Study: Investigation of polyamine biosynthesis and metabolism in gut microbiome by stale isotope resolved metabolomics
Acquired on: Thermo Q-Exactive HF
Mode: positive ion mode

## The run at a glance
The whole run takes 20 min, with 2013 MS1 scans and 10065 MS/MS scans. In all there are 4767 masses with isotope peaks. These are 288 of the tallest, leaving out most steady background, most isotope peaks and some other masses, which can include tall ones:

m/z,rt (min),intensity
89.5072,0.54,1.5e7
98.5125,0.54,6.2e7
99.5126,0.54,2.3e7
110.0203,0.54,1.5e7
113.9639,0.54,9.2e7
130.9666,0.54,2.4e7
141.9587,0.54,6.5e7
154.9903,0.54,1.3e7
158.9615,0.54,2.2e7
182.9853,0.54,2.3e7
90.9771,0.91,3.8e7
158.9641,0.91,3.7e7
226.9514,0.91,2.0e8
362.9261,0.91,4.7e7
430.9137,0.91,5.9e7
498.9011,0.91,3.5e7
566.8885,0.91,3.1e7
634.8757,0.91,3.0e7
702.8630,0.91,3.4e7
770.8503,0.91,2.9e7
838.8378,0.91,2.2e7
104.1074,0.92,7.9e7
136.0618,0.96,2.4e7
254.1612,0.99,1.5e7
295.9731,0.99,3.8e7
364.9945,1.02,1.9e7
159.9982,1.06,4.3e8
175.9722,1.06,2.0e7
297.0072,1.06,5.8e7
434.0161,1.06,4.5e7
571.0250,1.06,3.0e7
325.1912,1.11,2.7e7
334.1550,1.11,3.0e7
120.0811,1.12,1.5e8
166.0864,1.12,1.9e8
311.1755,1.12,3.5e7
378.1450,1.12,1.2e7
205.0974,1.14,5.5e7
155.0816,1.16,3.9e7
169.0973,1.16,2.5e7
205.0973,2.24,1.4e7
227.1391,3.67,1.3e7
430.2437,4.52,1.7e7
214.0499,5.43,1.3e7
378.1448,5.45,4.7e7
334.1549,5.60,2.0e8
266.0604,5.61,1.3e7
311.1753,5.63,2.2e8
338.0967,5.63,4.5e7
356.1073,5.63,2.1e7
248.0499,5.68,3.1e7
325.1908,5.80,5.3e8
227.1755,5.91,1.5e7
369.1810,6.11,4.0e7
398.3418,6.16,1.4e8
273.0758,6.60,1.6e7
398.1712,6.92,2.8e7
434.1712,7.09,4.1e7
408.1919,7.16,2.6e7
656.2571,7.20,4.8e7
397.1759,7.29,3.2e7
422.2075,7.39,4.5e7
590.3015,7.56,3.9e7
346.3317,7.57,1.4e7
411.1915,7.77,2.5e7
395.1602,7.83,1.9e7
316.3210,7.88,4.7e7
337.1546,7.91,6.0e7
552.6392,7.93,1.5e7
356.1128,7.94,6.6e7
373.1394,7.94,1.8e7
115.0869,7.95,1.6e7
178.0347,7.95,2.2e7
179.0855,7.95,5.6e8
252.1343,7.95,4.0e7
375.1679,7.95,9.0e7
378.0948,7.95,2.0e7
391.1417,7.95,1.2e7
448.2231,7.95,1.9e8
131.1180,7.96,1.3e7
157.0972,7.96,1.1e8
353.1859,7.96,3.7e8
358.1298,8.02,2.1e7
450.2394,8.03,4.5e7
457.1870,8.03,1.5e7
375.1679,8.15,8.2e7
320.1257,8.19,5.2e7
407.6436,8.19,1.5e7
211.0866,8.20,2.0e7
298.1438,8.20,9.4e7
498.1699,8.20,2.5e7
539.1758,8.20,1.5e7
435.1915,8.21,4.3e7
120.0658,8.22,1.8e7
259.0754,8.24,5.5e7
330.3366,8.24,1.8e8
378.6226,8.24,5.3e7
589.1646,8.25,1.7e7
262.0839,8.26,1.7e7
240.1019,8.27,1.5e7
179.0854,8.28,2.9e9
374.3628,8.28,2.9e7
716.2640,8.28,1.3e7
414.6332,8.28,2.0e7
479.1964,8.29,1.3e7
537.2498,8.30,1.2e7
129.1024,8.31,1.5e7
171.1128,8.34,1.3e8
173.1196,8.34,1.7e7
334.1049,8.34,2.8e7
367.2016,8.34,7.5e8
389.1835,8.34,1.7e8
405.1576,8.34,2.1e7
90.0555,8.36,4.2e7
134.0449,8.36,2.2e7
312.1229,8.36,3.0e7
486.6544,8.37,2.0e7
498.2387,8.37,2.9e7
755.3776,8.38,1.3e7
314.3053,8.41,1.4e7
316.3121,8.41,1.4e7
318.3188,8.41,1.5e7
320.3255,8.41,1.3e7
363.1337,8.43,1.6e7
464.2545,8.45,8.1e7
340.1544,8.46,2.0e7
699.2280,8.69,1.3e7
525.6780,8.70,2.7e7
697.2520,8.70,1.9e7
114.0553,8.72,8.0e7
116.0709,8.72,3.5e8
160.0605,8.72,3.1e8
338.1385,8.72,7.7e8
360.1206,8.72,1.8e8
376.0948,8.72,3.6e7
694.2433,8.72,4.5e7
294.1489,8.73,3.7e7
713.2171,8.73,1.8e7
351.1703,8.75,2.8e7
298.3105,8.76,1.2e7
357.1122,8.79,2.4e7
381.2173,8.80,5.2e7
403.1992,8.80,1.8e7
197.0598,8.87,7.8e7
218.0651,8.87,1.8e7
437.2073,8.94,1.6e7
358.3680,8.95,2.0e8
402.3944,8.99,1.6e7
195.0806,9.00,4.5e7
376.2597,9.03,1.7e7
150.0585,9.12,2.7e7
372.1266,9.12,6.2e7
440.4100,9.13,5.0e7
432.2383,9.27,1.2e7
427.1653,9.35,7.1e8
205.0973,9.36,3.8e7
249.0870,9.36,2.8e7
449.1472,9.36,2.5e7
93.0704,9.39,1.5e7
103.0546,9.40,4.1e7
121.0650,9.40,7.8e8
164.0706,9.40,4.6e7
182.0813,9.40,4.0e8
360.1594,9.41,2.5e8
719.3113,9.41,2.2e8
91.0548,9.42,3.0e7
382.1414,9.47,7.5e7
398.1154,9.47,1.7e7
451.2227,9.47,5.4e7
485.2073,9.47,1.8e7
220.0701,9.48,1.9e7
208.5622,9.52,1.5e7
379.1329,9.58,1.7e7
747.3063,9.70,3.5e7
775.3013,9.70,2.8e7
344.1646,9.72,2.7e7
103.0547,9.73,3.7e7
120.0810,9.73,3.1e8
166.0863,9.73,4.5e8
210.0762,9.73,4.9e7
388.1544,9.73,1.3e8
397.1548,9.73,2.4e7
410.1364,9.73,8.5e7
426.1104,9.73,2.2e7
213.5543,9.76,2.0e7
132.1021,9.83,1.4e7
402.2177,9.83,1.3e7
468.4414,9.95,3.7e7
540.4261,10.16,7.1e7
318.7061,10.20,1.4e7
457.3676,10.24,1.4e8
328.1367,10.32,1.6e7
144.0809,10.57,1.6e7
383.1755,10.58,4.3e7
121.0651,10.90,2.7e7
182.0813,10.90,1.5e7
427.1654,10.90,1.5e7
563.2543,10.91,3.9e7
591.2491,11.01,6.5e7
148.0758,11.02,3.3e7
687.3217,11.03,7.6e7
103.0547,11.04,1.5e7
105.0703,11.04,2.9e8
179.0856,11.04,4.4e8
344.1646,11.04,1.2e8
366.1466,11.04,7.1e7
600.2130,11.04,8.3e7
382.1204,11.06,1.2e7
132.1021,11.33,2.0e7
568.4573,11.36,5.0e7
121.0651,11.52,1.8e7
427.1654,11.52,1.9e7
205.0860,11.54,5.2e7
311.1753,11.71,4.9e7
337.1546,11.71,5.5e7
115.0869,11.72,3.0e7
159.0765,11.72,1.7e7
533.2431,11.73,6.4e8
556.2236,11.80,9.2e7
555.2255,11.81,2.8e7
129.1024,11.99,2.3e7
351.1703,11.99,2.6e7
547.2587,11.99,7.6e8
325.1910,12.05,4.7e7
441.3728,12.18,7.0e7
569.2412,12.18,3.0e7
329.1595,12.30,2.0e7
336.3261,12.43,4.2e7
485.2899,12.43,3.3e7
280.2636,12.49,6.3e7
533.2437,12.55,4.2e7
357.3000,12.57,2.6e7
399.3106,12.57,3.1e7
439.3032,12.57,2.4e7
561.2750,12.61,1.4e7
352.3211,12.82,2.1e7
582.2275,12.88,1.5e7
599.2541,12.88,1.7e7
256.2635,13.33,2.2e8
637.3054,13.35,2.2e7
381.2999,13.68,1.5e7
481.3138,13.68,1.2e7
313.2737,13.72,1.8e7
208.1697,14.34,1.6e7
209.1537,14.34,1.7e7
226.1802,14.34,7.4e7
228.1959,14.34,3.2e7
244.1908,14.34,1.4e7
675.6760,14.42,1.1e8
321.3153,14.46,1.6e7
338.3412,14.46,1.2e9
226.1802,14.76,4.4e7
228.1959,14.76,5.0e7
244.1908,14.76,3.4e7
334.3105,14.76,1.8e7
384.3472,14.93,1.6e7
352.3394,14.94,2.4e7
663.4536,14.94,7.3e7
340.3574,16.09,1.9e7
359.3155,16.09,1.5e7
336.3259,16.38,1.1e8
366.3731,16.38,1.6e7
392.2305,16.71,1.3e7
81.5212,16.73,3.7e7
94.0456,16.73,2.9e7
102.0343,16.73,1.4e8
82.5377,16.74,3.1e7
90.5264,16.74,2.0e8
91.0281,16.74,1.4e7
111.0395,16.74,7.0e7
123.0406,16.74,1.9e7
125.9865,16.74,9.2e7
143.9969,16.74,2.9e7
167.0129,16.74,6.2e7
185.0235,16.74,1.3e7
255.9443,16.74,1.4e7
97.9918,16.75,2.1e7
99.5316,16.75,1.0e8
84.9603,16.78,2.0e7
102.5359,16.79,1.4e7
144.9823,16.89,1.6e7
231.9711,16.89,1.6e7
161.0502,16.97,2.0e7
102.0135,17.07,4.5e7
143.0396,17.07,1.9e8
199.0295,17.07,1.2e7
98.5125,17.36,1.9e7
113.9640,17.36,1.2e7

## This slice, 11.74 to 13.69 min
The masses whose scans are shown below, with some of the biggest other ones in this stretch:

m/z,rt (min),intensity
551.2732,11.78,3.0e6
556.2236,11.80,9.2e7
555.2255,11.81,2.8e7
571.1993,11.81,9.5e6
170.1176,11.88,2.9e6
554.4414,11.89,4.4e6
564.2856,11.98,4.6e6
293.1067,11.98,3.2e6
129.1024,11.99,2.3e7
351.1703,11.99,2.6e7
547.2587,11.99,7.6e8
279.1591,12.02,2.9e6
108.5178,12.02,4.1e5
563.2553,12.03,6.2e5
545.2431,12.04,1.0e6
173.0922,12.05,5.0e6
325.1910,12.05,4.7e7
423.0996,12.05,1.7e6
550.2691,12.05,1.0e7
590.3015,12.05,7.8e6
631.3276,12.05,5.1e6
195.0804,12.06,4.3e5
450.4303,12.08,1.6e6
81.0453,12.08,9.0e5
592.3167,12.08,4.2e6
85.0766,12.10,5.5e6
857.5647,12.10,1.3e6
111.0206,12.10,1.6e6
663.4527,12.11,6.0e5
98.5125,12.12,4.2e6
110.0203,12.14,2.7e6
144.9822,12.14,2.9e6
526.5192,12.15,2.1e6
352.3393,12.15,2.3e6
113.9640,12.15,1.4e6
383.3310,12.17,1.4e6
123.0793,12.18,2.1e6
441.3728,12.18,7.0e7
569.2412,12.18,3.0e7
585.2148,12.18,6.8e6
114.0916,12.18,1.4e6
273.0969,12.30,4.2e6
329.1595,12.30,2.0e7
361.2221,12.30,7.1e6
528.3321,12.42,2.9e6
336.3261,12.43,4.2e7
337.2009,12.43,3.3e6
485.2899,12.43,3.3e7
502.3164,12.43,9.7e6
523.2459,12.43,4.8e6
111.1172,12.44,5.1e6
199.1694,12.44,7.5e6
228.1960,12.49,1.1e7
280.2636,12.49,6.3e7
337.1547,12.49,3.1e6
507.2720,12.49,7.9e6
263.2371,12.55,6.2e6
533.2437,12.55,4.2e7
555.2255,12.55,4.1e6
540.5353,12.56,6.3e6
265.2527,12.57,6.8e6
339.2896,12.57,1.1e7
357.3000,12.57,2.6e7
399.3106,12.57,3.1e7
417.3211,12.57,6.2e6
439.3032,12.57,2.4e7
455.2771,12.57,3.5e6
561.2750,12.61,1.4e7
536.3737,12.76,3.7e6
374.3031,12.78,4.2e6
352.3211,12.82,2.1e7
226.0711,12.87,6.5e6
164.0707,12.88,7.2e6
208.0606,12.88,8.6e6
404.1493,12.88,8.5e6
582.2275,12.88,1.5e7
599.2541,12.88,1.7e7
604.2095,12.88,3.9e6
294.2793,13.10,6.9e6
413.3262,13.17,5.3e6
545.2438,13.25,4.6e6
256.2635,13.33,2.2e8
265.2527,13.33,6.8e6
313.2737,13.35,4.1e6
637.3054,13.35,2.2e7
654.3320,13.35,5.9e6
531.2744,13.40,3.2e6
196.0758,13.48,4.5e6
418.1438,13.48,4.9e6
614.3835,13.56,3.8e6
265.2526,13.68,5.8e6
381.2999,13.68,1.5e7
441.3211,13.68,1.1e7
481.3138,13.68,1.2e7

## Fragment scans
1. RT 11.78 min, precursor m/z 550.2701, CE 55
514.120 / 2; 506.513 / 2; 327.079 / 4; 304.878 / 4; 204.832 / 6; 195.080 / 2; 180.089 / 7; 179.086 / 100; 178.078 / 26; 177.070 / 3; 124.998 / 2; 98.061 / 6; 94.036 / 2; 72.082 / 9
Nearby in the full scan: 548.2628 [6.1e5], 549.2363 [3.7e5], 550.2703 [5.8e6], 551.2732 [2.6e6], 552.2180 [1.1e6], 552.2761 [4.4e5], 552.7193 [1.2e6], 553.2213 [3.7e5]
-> The ion is C34H36N3O4+. This ion alone may not settle the call. Confidence 0.91.
Peak assignments:
- 72.082: C4H10N+
- 98.061: C5H8NO+
- 178.078: C14H10+•
- 179.086: C14H11+

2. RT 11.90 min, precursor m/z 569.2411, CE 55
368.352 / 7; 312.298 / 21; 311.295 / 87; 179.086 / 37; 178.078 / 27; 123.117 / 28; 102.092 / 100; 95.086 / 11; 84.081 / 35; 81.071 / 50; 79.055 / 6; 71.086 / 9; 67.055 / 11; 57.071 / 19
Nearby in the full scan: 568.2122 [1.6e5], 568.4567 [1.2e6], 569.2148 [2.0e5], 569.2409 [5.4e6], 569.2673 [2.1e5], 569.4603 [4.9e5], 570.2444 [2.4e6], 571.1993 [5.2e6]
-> C35H34N2NaO4+; most likely C35H34N2O4 as [M+Na]+. No structure assigned. This ion alone may not settle the call. Confidence 0.81.
Peak assignments:
- 57.071: C4H9+
- 67.055: C5H7+
- 71.086: C5H11+
- 79.055: C6H7+
- 81.071: C6H9+
- 84.081: C5H10N+
- 95.086: C7H11+
- 102.092: C5H12NO+
- 123.117: C9H15+
- 178.078: C14H10+•
- 179.086: C14H11+

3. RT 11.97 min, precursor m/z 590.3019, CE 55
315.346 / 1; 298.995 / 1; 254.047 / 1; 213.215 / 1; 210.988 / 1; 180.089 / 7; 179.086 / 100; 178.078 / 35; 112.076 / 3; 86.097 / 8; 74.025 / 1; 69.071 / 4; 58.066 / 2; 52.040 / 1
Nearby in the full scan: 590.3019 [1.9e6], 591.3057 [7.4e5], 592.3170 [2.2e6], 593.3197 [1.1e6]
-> Tentative composition C37H40N3O4+. Confidence 0.68.
Peak assignments:
- 86.097: C5H12N+
- 178.078: C14H10+•
- 179.086: C14H11+
Candidates for C37H39N3O4 [M+H]+, with the chance of each:
- 0.09 CN(CCCNC(=O)OCC1c2ccccc2-c2ccccc21)CCCNC(=O)OCC1c2ccccc2-c2ccccc21 (in silico)
- 0.05 O=C(NCCCCNCCCNC(=O)OCC1c2ccccc2-c2ccccc21)OCC1c2ccccc2-c2ccccc21 (in silico)
- 0.03 NCCCNCCCCN(C(=O)OCC1c2ccccc2-c2ccccc21)C(=O)OCC1c2ccccc2-c2ccccc21
- 0.83 none of these

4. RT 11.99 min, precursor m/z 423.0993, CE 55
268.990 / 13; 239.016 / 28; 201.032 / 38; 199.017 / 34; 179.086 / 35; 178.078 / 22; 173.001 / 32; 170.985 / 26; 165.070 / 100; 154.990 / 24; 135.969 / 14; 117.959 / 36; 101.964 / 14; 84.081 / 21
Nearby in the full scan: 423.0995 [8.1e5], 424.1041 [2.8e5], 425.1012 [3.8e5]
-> Low-mass fragments fit 84.081 C5H10N+.

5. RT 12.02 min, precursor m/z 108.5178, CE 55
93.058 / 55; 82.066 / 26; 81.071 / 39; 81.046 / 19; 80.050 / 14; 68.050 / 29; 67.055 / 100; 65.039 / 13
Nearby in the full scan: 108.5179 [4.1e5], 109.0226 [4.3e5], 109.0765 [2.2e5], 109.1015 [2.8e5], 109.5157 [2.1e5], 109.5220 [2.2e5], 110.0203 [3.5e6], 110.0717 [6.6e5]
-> Unknown. The spectrum may be mixed.

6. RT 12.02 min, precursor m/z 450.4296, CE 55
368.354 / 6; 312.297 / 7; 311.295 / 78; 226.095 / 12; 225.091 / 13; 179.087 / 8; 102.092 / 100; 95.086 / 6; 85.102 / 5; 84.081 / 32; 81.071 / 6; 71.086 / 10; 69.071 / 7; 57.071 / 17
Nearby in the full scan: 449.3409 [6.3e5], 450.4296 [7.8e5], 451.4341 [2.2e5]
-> Low-mass fragments fit 102.092 C5H12NO+, 95.086 C7H11+, 84.081 C5H10N+, 81.071 C6H9+, 71.086 C5H11+, 69.071 C5H9+.

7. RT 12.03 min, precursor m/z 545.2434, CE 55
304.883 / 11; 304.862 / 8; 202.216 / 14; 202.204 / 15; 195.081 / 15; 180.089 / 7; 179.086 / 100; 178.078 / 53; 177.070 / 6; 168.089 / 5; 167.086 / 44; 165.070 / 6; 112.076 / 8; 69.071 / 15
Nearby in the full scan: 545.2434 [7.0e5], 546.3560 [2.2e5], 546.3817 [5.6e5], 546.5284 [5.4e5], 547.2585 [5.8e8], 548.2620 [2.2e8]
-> Low-mass fragments fit 112.076 C6H10NO+, 69.071 C5H9+.

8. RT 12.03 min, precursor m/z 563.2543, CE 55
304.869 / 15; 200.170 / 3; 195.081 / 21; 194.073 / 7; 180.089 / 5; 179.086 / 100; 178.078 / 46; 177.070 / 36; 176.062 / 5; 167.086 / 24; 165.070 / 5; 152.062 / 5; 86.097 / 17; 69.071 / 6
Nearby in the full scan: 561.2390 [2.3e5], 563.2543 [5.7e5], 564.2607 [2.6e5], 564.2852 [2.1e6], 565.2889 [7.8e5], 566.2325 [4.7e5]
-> Low-mass fragments fit 86.097 C5H12N+, 69.071 C5H9+.

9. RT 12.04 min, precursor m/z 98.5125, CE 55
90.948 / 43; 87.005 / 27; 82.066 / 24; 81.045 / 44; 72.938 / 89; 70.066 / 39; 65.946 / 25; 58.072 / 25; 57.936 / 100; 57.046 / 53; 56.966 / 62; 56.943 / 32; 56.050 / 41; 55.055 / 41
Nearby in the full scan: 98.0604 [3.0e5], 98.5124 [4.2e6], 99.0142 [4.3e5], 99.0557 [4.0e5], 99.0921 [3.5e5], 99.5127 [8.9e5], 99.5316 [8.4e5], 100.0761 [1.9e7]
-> No confident match or formula.

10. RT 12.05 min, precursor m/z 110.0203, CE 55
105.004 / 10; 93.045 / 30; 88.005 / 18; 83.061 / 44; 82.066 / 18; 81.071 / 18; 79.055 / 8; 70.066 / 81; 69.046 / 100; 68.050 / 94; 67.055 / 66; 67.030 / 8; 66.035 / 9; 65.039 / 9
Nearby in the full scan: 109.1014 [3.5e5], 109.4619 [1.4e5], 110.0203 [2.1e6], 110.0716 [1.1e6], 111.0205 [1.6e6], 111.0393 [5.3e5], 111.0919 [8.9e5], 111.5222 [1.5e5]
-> Not annotated.

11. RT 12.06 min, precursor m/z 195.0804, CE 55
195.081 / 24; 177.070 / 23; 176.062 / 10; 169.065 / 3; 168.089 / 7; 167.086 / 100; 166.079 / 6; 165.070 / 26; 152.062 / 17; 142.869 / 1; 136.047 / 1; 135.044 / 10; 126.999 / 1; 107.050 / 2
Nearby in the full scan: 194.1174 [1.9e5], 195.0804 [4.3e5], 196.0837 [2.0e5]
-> Precursor loses H2O to 177.070, CO to 167.086, CH2O to 165.070.

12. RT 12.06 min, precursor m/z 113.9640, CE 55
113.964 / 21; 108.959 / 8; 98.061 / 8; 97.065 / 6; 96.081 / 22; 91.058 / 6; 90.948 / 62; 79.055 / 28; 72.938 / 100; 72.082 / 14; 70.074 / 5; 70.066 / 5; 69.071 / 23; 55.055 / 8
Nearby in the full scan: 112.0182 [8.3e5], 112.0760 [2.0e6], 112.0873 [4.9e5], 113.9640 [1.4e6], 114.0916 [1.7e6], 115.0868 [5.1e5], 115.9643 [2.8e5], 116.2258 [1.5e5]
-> No confident match or formula. The spectrum may be mixed.

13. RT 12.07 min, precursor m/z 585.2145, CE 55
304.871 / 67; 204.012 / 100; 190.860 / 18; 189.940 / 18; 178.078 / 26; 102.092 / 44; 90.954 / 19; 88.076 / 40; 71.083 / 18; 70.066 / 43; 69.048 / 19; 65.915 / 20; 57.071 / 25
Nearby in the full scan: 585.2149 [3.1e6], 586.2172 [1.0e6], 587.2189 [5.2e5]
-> Appears at about the same time as scan 2, and together they fit one molecule, C35H34N2O4, as [M+Na]+ there and [M+K]+ here. That would make the ion C35H34KN2O4+.

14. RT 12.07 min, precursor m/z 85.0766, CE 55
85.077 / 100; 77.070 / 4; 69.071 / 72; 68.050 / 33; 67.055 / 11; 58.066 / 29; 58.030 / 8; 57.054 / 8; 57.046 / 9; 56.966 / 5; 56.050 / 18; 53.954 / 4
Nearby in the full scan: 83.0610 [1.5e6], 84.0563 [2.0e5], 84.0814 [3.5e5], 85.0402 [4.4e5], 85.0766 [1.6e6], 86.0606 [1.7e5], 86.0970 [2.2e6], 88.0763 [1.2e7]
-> C4H9N2+; most likely C4H8N2 as [M+H]+. No structure assigned.

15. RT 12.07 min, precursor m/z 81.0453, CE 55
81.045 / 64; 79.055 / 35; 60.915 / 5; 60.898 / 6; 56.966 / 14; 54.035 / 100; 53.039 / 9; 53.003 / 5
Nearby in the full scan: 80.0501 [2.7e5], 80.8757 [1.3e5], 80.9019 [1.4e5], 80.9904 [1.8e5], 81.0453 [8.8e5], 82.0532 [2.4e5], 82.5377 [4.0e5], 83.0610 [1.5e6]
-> Precursor loses HCN to 54.035.

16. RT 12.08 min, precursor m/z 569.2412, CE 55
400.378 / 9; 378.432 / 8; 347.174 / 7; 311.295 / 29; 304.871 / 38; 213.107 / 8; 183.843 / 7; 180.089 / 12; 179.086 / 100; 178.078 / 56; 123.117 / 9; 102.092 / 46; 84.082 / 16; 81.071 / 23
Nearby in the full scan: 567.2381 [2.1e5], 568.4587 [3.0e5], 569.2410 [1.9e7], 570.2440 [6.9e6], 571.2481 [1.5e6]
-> C35H34N2NaO4+; most likely C35H34N2O4 as [M+Na]+. No structure assigned. This ion alone may not settle the call. Confidence 0.81.
Peak assignments:
- 81.071: C6H9+
- 84.082: C5H10N+
- 102.092: C5H12NO+
- 123.117: C9H15+
- 178.078: C14H10+•
- 179.086: C14H11+
- 347.174: C20H24N2NaO2+

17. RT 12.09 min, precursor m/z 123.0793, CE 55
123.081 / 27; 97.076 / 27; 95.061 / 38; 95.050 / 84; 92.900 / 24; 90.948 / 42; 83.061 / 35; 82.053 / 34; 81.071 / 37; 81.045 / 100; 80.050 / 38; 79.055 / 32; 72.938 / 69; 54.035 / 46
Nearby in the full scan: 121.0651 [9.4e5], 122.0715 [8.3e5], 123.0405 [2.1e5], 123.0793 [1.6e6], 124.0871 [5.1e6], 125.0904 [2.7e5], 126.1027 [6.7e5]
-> Low-mass fragments fit 95.061 C5H7N2+, 95.050 C6H7O+, 83.061 C4H7N2+, 81.071 C6H9+, 81.045 C4H5N2+, 80.050 C5H6N+, 79.055 C6H7+.

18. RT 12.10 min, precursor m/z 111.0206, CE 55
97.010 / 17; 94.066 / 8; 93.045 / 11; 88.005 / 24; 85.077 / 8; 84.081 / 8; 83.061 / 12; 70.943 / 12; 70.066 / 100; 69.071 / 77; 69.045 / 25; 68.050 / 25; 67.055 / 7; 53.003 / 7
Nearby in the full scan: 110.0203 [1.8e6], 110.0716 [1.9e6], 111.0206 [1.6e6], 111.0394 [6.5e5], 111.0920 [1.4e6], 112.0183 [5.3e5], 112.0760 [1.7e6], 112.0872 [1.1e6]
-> Not annotated. The spectrum may be mixed.

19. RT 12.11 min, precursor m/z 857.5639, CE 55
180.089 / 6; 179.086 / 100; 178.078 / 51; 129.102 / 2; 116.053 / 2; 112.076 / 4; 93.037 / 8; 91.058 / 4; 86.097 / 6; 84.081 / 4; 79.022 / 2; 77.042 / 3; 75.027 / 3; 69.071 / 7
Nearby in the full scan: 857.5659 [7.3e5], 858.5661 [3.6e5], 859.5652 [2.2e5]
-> Low-mass fragments fit 86.097 C5H12N+, 69.071 C5H9+.

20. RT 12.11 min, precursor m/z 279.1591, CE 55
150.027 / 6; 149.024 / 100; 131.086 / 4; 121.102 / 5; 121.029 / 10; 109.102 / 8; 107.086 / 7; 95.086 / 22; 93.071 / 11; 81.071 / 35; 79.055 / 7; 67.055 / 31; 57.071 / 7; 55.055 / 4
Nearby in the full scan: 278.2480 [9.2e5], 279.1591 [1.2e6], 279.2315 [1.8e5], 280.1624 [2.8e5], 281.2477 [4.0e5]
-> C16H23O4+; most likely C16H22O4 as [M+H]+. No structure assigned. Confidence 0.94.
Peak assignments:
- 57.071: C4H9+
- 67.055: C5H7+
- 79.055: C6H7+
- 81.071: C6H9+
- 93.071: C7H9+
- 95.086: C7H11+
- 107.086: C8H11+
- 109.102: C8H13+
- 121.029: C7H5O2+
- 121.102: C9H13+
- 131.086: C10H11+
- 149.024: C8H5O3+

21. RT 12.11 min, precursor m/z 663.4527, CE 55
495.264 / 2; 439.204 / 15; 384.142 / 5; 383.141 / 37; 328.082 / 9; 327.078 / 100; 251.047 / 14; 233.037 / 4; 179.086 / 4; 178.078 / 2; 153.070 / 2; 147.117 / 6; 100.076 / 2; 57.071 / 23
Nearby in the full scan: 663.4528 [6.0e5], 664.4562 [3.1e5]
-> C42H64O4P+; most likely C42H63O4P as [M+H]+. No structure assigned.

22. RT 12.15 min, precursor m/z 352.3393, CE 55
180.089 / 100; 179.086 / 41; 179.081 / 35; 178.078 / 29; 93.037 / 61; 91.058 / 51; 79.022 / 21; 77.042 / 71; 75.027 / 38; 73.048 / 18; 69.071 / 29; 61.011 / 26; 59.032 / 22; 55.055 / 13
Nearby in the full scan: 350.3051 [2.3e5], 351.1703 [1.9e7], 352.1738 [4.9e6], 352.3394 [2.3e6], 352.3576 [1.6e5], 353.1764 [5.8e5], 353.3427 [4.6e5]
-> Low-mass fragments fit 69.071 C5H9+. The spectrum may be mixed.

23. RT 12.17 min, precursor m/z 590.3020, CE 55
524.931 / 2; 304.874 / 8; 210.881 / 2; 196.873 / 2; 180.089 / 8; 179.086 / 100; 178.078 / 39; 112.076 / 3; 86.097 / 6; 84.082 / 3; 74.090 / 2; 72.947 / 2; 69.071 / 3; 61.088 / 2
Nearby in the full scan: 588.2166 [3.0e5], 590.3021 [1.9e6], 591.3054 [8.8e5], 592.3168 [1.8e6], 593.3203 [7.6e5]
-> Tentative composition C37H40N3O4+. Confidence 0.68.
Peak assignments:
- 86.097: C5H12N+
- 178.078: C14H10+•
- 179.086: C14H11+
Candidates for C37H39N3O4 [M+H]+, with the chance of each:
- 0.09 CN(CCCNC(=O)OCC1c2ccccc2-c2ccccc21)CCCNC(=O)OCC1c2ccccc2-c2ccccc21 (in silico)
- 0.05 O=C(NCCCCNCCCNC(=O)OCC1c2ccccc2-c2ccccc21)OCC1c2ccccc2-c2ccccc21 (in silico)
- 0.03 NCCCNCCCCN(C(=O)OCC1c2ccccc2-c2ccccc21)C(=O)OCC1c2ccccc2-c2ccccc21
- 0.83 none of these

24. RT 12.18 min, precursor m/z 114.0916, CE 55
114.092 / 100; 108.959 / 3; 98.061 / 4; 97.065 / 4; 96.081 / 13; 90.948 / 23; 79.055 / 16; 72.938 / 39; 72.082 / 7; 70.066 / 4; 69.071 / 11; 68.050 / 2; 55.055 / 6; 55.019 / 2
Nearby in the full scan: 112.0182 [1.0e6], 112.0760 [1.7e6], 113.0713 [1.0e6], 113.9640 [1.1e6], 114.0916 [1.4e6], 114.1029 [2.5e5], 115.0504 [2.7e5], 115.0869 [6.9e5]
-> C6H12NO+; most likely C6H11NO as [M+H]+. No structure assigned.

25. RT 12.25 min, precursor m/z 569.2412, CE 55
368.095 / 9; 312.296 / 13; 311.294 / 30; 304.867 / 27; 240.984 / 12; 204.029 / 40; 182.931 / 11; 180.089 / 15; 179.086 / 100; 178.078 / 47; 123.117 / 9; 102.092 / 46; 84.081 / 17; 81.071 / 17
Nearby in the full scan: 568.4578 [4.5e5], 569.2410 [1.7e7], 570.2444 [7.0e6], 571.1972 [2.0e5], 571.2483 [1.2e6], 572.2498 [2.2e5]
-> C35H34N2NaO4+; most likely C35H34N2O4 as [M+Na]+. No structure assigned. This ion alone may not settle the call. Confidence 0.81.
Peak assignments:
- 81.071: C6H9+
- 84.081: C5H10N+
- 102.092: C5H12NO+
- 123.117: C9H15+
- 178.078: C14H10+•
- 179.086: C14H11+
- 204.029: C8H7NNaO4+

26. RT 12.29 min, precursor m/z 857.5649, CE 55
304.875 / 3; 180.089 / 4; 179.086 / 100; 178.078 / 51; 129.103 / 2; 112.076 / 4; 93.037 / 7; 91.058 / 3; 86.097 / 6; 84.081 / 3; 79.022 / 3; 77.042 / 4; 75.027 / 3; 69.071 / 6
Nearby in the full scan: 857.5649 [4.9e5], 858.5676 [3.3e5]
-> Low-mass fragments fit 86.097 C5H12N+, 69.071 C5H9+.

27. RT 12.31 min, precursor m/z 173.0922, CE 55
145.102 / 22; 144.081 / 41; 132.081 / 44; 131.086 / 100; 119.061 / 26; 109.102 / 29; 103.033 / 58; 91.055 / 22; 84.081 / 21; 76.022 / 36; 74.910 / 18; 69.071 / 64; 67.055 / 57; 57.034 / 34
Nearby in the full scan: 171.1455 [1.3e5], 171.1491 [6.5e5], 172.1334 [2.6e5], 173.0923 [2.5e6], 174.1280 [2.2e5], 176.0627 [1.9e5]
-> Precursor loses 3 H2O to 119.061. Low-mass fragments fit 84.081 C5H10N+.

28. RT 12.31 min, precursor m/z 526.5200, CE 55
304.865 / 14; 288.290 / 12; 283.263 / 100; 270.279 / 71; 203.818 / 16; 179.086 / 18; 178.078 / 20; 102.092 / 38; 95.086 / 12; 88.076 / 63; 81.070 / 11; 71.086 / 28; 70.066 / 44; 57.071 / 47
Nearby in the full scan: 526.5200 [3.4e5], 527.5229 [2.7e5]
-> Low-mass fragments fit 102.092 C5H12NO+, 95.086 C7H11+, 88.076 C4H10NO+, 81.070 C6H9+, 71.086 C5H11+.

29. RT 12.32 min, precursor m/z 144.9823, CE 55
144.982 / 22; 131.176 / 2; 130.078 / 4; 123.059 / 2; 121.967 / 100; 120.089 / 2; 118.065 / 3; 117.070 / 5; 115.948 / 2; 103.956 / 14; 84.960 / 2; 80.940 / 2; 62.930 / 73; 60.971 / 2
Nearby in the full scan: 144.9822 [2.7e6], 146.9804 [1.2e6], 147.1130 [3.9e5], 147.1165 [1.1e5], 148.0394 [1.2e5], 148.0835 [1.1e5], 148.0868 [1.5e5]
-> Likely inorganic or metal-containing ion. A better scan would help confirm this. Confidence 0.78.

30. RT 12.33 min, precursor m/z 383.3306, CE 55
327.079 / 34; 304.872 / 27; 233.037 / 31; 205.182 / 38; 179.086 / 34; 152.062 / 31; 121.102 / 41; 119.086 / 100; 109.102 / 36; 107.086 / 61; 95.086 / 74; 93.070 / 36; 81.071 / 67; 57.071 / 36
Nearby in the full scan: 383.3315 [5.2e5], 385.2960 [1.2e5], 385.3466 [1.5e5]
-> C27H43O+; most likely C27H42O as [M+H]+. No structure assigned. Confidence 0.72.
Peak assignments:
- 57.071: C4H9+
- 81.071: C6H9+
- 93.070: C7H9+
- 95.086: C7H11+
- 107.086: C8H11+
- 109.102: C8H13+
- 119.086: C9H11+
- 121.102: C9H13+
Candidates for C27H42O [M+H]+, with the chance of each:
- 0.05 CC(=CC=CC(C)C1CCC2C3CC=C4CCCCC4(C)C3CCC12C)CO
- 0.05 CC12CCC(O)CC1=CCC1C2CCC2(C)C(CCC3=CCCCC3)CCC12
- 0.04 C=C1C=C2C3(CCC(CCCO)C3)CC3(CCCC3)C(C)C2(C)C2C1C2(C)C
- 0.86 none of these

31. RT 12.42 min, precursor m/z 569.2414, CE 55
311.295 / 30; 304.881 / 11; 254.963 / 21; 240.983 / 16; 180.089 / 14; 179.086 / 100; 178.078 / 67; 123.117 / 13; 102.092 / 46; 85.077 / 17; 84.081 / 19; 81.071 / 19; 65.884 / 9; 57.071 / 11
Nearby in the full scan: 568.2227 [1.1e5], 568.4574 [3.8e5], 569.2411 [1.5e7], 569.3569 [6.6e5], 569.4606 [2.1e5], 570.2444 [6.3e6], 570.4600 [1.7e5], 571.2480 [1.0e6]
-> C35H34N2NaO4+; most likely C35H34N2O4 as [M+Na]+. No structure assigned. This ion alone may not settle the call. Confidence 0.81.
Peak assignments:
- 57.071: C4H9+
- 81.071: C6H9+
- 84.081: C5H10N+
- 85.077: C4H9N2+
- 102.092: C5H12NO+
- 123.117: C9H15+
- 178.078: C14H10+•
- 179.086: C14H11+

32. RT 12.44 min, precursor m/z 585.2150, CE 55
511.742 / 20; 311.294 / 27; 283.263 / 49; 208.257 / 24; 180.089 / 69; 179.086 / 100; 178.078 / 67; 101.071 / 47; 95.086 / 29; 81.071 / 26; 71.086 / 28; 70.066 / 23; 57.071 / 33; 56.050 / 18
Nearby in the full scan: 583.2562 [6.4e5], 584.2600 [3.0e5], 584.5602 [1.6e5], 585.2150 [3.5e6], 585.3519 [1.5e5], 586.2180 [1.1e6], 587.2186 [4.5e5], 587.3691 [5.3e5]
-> This mass peaks at the same time as that of scan 2, and the two masses fit one molecule, C35H34N2O4, as [M+Na]+ there and [M+K]+ here. That would make the ion C35H34KN2O4+.
Peak assignments:
- 56.050: C3H6N+
- 57.071: C4H9+
- 70.066: C4H8N+
- 71.086: C5H11+
- 81.071: C6H9+
- 95.086: C7H11+
- 101.071: C4H9N2O+
- 178.078: C14H10+•
- 179.086: C14H11+

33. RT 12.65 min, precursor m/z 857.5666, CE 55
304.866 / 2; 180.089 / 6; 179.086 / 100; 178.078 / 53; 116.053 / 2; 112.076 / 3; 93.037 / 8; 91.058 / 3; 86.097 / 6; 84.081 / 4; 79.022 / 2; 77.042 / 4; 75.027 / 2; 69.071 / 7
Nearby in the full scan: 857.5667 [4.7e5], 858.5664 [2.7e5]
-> Low-mass fragments fit 86.097 C5H12N+, 69.071 C5H9+.

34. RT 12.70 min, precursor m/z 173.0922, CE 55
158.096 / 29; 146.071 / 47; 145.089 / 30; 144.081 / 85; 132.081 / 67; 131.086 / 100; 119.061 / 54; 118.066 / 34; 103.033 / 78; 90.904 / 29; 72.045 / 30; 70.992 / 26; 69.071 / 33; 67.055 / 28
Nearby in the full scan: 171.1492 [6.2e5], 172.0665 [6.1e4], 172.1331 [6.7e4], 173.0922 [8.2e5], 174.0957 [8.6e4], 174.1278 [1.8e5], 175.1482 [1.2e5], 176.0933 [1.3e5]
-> Precursor loses 3 H2O to 119.061. Low-mass fragments fit 72.045 C3H6NO+, 69.071 C5H9+, 67.055 C5H7+.

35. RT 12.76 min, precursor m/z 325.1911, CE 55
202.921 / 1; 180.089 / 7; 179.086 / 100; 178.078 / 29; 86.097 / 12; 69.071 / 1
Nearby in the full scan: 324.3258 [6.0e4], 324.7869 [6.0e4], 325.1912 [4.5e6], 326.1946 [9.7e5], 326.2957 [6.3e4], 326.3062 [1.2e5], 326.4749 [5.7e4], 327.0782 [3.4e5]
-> The ion is C20H25N2O2+. Confidence 1.00.
Peak assignments:
- 86.097: C5H12N+
- 178.078: C14H10+•
- 179.086: C14H11+

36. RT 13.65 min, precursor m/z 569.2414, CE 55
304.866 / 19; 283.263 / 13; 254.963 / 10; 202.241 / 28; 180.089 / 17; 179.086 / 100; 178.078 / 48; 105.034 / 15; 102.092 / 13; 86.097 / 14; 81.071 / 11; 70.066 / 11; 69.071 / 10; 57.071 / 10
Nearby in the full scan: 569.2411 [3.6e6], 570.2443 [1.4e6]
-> C35H34N2NaO4+; most likely C35H34N2O4 as [M+Na]+. No structure assigned. This ion alone may not settle the call. Confidence 0.81.
Peak assignments:
- 57.071: C4H9+
- 69.071: C5H9+
- 70.066: C4H8N+
- 81.071: C6H9+
- 86.097: C5H12N+
- 102.092: C5H12NO+
- 105.034: C7H5O+
- 178.078: C14H10+•
- 179.086: C14H11+

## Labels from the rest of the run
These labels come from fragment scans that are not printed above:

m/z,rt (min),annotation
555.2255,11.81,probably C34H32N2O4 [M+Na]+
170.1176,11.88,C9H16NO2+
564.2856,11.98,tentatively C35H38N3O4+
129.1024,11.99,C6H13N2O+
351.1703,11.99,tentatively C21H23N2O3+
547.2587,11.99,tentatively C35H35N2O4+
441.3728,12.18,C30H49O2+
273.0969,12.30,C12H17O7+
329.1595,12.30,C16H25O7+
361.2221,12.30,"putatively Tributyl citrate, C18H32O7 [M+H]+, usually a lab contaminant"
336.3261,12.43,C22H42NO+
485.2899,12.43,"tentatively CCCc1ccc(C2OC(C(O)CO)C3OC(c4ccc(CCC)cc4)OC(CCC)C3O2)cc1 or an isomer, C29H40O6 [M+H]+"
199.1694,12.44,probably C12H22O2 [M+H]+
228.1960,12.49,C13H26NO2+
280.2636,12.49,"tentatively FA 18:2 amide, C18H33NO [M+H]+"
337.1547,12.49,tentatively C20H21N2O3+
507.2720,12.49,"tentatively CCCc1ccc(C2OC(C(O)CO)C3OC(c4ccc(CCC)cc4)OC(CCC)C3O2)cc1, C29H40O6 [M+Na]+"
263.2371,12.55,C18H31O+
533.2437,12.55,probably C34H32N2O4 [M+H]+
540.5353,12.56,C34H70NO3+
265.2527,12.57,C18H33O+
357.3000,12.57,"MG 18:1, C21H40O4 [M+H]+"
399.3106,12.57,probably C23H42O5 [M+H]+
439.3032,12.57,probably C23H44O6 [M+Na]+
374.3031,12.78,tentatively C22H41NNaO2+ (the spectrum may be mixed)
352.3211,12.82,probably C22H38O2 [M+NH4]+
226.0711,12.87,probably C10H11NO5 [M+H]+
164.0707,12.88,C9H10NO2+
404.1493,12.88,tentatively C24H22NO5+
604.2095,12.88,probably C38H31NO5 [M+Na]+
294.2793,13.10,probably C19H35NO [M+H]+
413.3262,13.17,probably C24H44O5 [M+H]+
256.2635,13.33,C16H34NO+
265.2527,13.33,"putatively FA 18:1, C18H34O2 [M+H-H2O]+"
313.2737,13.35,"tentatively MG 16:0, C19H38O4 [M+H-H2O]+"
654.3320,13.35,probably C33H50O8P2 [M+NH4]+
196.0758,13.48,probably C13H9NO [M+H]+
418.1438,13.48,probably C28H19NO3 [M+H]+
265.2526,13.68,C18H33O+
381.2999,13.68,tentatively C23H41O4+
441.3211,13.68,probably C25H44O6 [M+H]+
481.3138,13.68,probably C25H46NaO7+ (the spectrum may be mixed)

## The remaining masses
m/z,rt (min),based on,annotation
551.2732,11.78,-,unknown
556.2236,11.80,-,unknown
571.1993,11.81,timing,probably [M+K]+ of the molecule that gives 555.2255 (C34H32N2O4)
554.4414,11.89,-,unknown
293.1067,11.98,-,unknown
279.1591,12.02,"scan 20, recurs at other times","probably C16H22O4 [M+H]+ (perhaps background, or a peak's tail)"
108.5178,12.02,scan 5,unknown
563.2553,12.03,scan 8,unknown
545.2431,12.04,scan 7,unknown
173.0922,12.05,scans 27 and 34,unknown
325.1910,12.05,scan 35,C20H25N2O2+
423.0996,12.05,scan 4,unknown
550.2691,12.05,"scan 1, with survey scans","probably an isotope peak of 547.2587, and not the ion that its scan alone suggests"
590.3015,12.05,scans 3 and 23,tentatively C37H40N3O4+
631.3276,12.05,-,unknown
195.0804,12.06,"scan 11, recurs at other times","unknown (perhaps background, or a peak's tail)"
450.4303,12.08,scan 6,unknown
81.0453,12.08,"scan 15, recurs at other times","unknown (perhaps background, or a peak's tail)"
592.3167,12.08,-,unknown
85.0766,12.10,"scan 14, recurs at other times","probably C4H8N2 [M+H]+ (perhaps background, or a peak's tail)"
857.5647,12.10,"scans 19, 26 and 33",unknown
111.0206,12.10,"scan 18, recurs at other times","unknown (perhaps background, or a peak's tail)"
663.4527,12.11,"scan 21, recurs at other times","probably C42H63O4P [M+H]+ (perhaps background, or a peak's tail)"
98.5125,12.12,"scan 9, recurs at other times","unknown (perhaps background, or a peak's tail)"
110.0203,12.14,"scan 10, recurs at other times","unknown (perhaps background, or a peak's tail)"
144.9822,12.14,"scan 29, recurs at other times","probably an inorganic or metal-containing ion (perhaps background, or a peak's tail)"
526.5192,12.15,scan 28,unknown
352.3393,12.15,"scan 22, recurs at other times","unknown (perhaps background, or a peak's tail)"
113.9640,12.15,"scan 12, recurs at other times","unknown (perhaps background, or a peak's tail)"
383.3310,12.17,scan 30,probably C27H42O [M+H]+
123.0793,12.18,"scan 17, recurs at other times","unknown (perhaps background, or a peak's tail)"
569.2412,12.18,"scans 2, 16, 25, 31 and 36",probably C35H34N2O4 [M+Na]+
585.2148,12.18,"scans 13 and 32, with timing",probably [M+K]+ of the molecule that gives 569.2412 (C35H34N2O4)
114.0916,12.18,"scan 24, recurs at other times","probably C6H11NO [M+H]+ (perhaps background, or a peak's tail)"
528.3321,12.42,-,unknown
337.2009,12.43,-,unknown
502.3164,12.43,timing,probably [M+NH4]+ of the molecule that gives 485.2899 (C29H40O6)
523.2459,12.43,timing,probably [M+K]+ of the molecule that gives 485.2899 (C29H40O6)
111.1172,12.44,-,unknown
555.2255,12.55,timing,probably [M+Na]+ of the molecule that gives 533.2437 (C34H32N2O4)
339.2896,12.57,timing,probably [M+H-H2O]+ of the molecule that gives 357.3000 (MG 18:1)
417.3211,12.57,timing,probably [M+H]+ of the molecule that gives 439.3032 (C23H44O6)
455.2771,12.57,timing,probably [M+K]+ of the molecule that gives 439.3032 (C23H44O6)
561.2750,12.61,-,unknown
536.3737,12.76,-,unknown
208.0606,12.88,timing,probably [M+H-H2O]+ of the molecule that gives 226.0711 (C10H11NO5)
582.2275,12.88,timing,probably [M+H]+ of the molecule that gives 604.2095 (C38H31NO5)
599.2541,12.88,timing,probably [M+NH4]+ of the molecule that gives 604.2095 (C38H31NO5)
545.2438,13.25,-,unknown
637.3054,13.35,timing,probably [M+H]+ of the molecule that gives 654.3320 (C33H50O8P2)
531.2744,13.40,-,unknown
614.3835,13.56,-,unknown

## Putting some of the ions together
- At 11.81 min, 2 masses probably come from one molecule, C34H32N2O4: 555.2255 [M+Na]+ and 571.1993 [M+K]+.
- At 12.18 min, 2 masses probably come from one molecule, C35H34N2O4: 569.2412 [M+Na]+ and 585.2148 [M+K]+.
- At 12.43 min, 3 masses probably come from one molecule, tentatively CCCc1ccc(C2OC(C(O)CO)C3OC(c4ccc(CCC)cc4)OC(CCC)C3O2)cc1 or an isomer (C29H40O6): 485.2899 [M+H]+, 502.3164 [M+NH4]+ and 523.2459 [M+K]+.
- At 12.55 min, 2 masses probably come from one molecule, C34H32N2O4: 533.2437 [M+H]+ and 555.2255 [M+Na]+.
- At 12.57 min, 2 masses probably come from one molecule, MG 18:1 (C21H40O4): 357.3000 [M+H]+ and 339.2896 [M+H-H2O]+.
- At 12.57 min, 3 masses probably come from one molecule, C23H44O6: 439.3032 [M+Na]+, 417.3211 [M+H]+ and 455.2771 [M+K]+.
- At 12.87 min, 2 masses probably come from one molecule, C10H11NO5: 226.0711 [M+H]+ and 208.0606 [M+H-H2O]+.
- At 12.88 min, 3 masses probably come from one molecule, C38H31NO5: 604.2095 [M+Na]+, 582.2275 [M+H]+ and 599.2541 [M+NH4]+.
- At 13.35 min, 2 masses probably come from one molecule, C33H50O8P2: 654.3320 [M+NH4]+ and 637.3054 [M+H]+.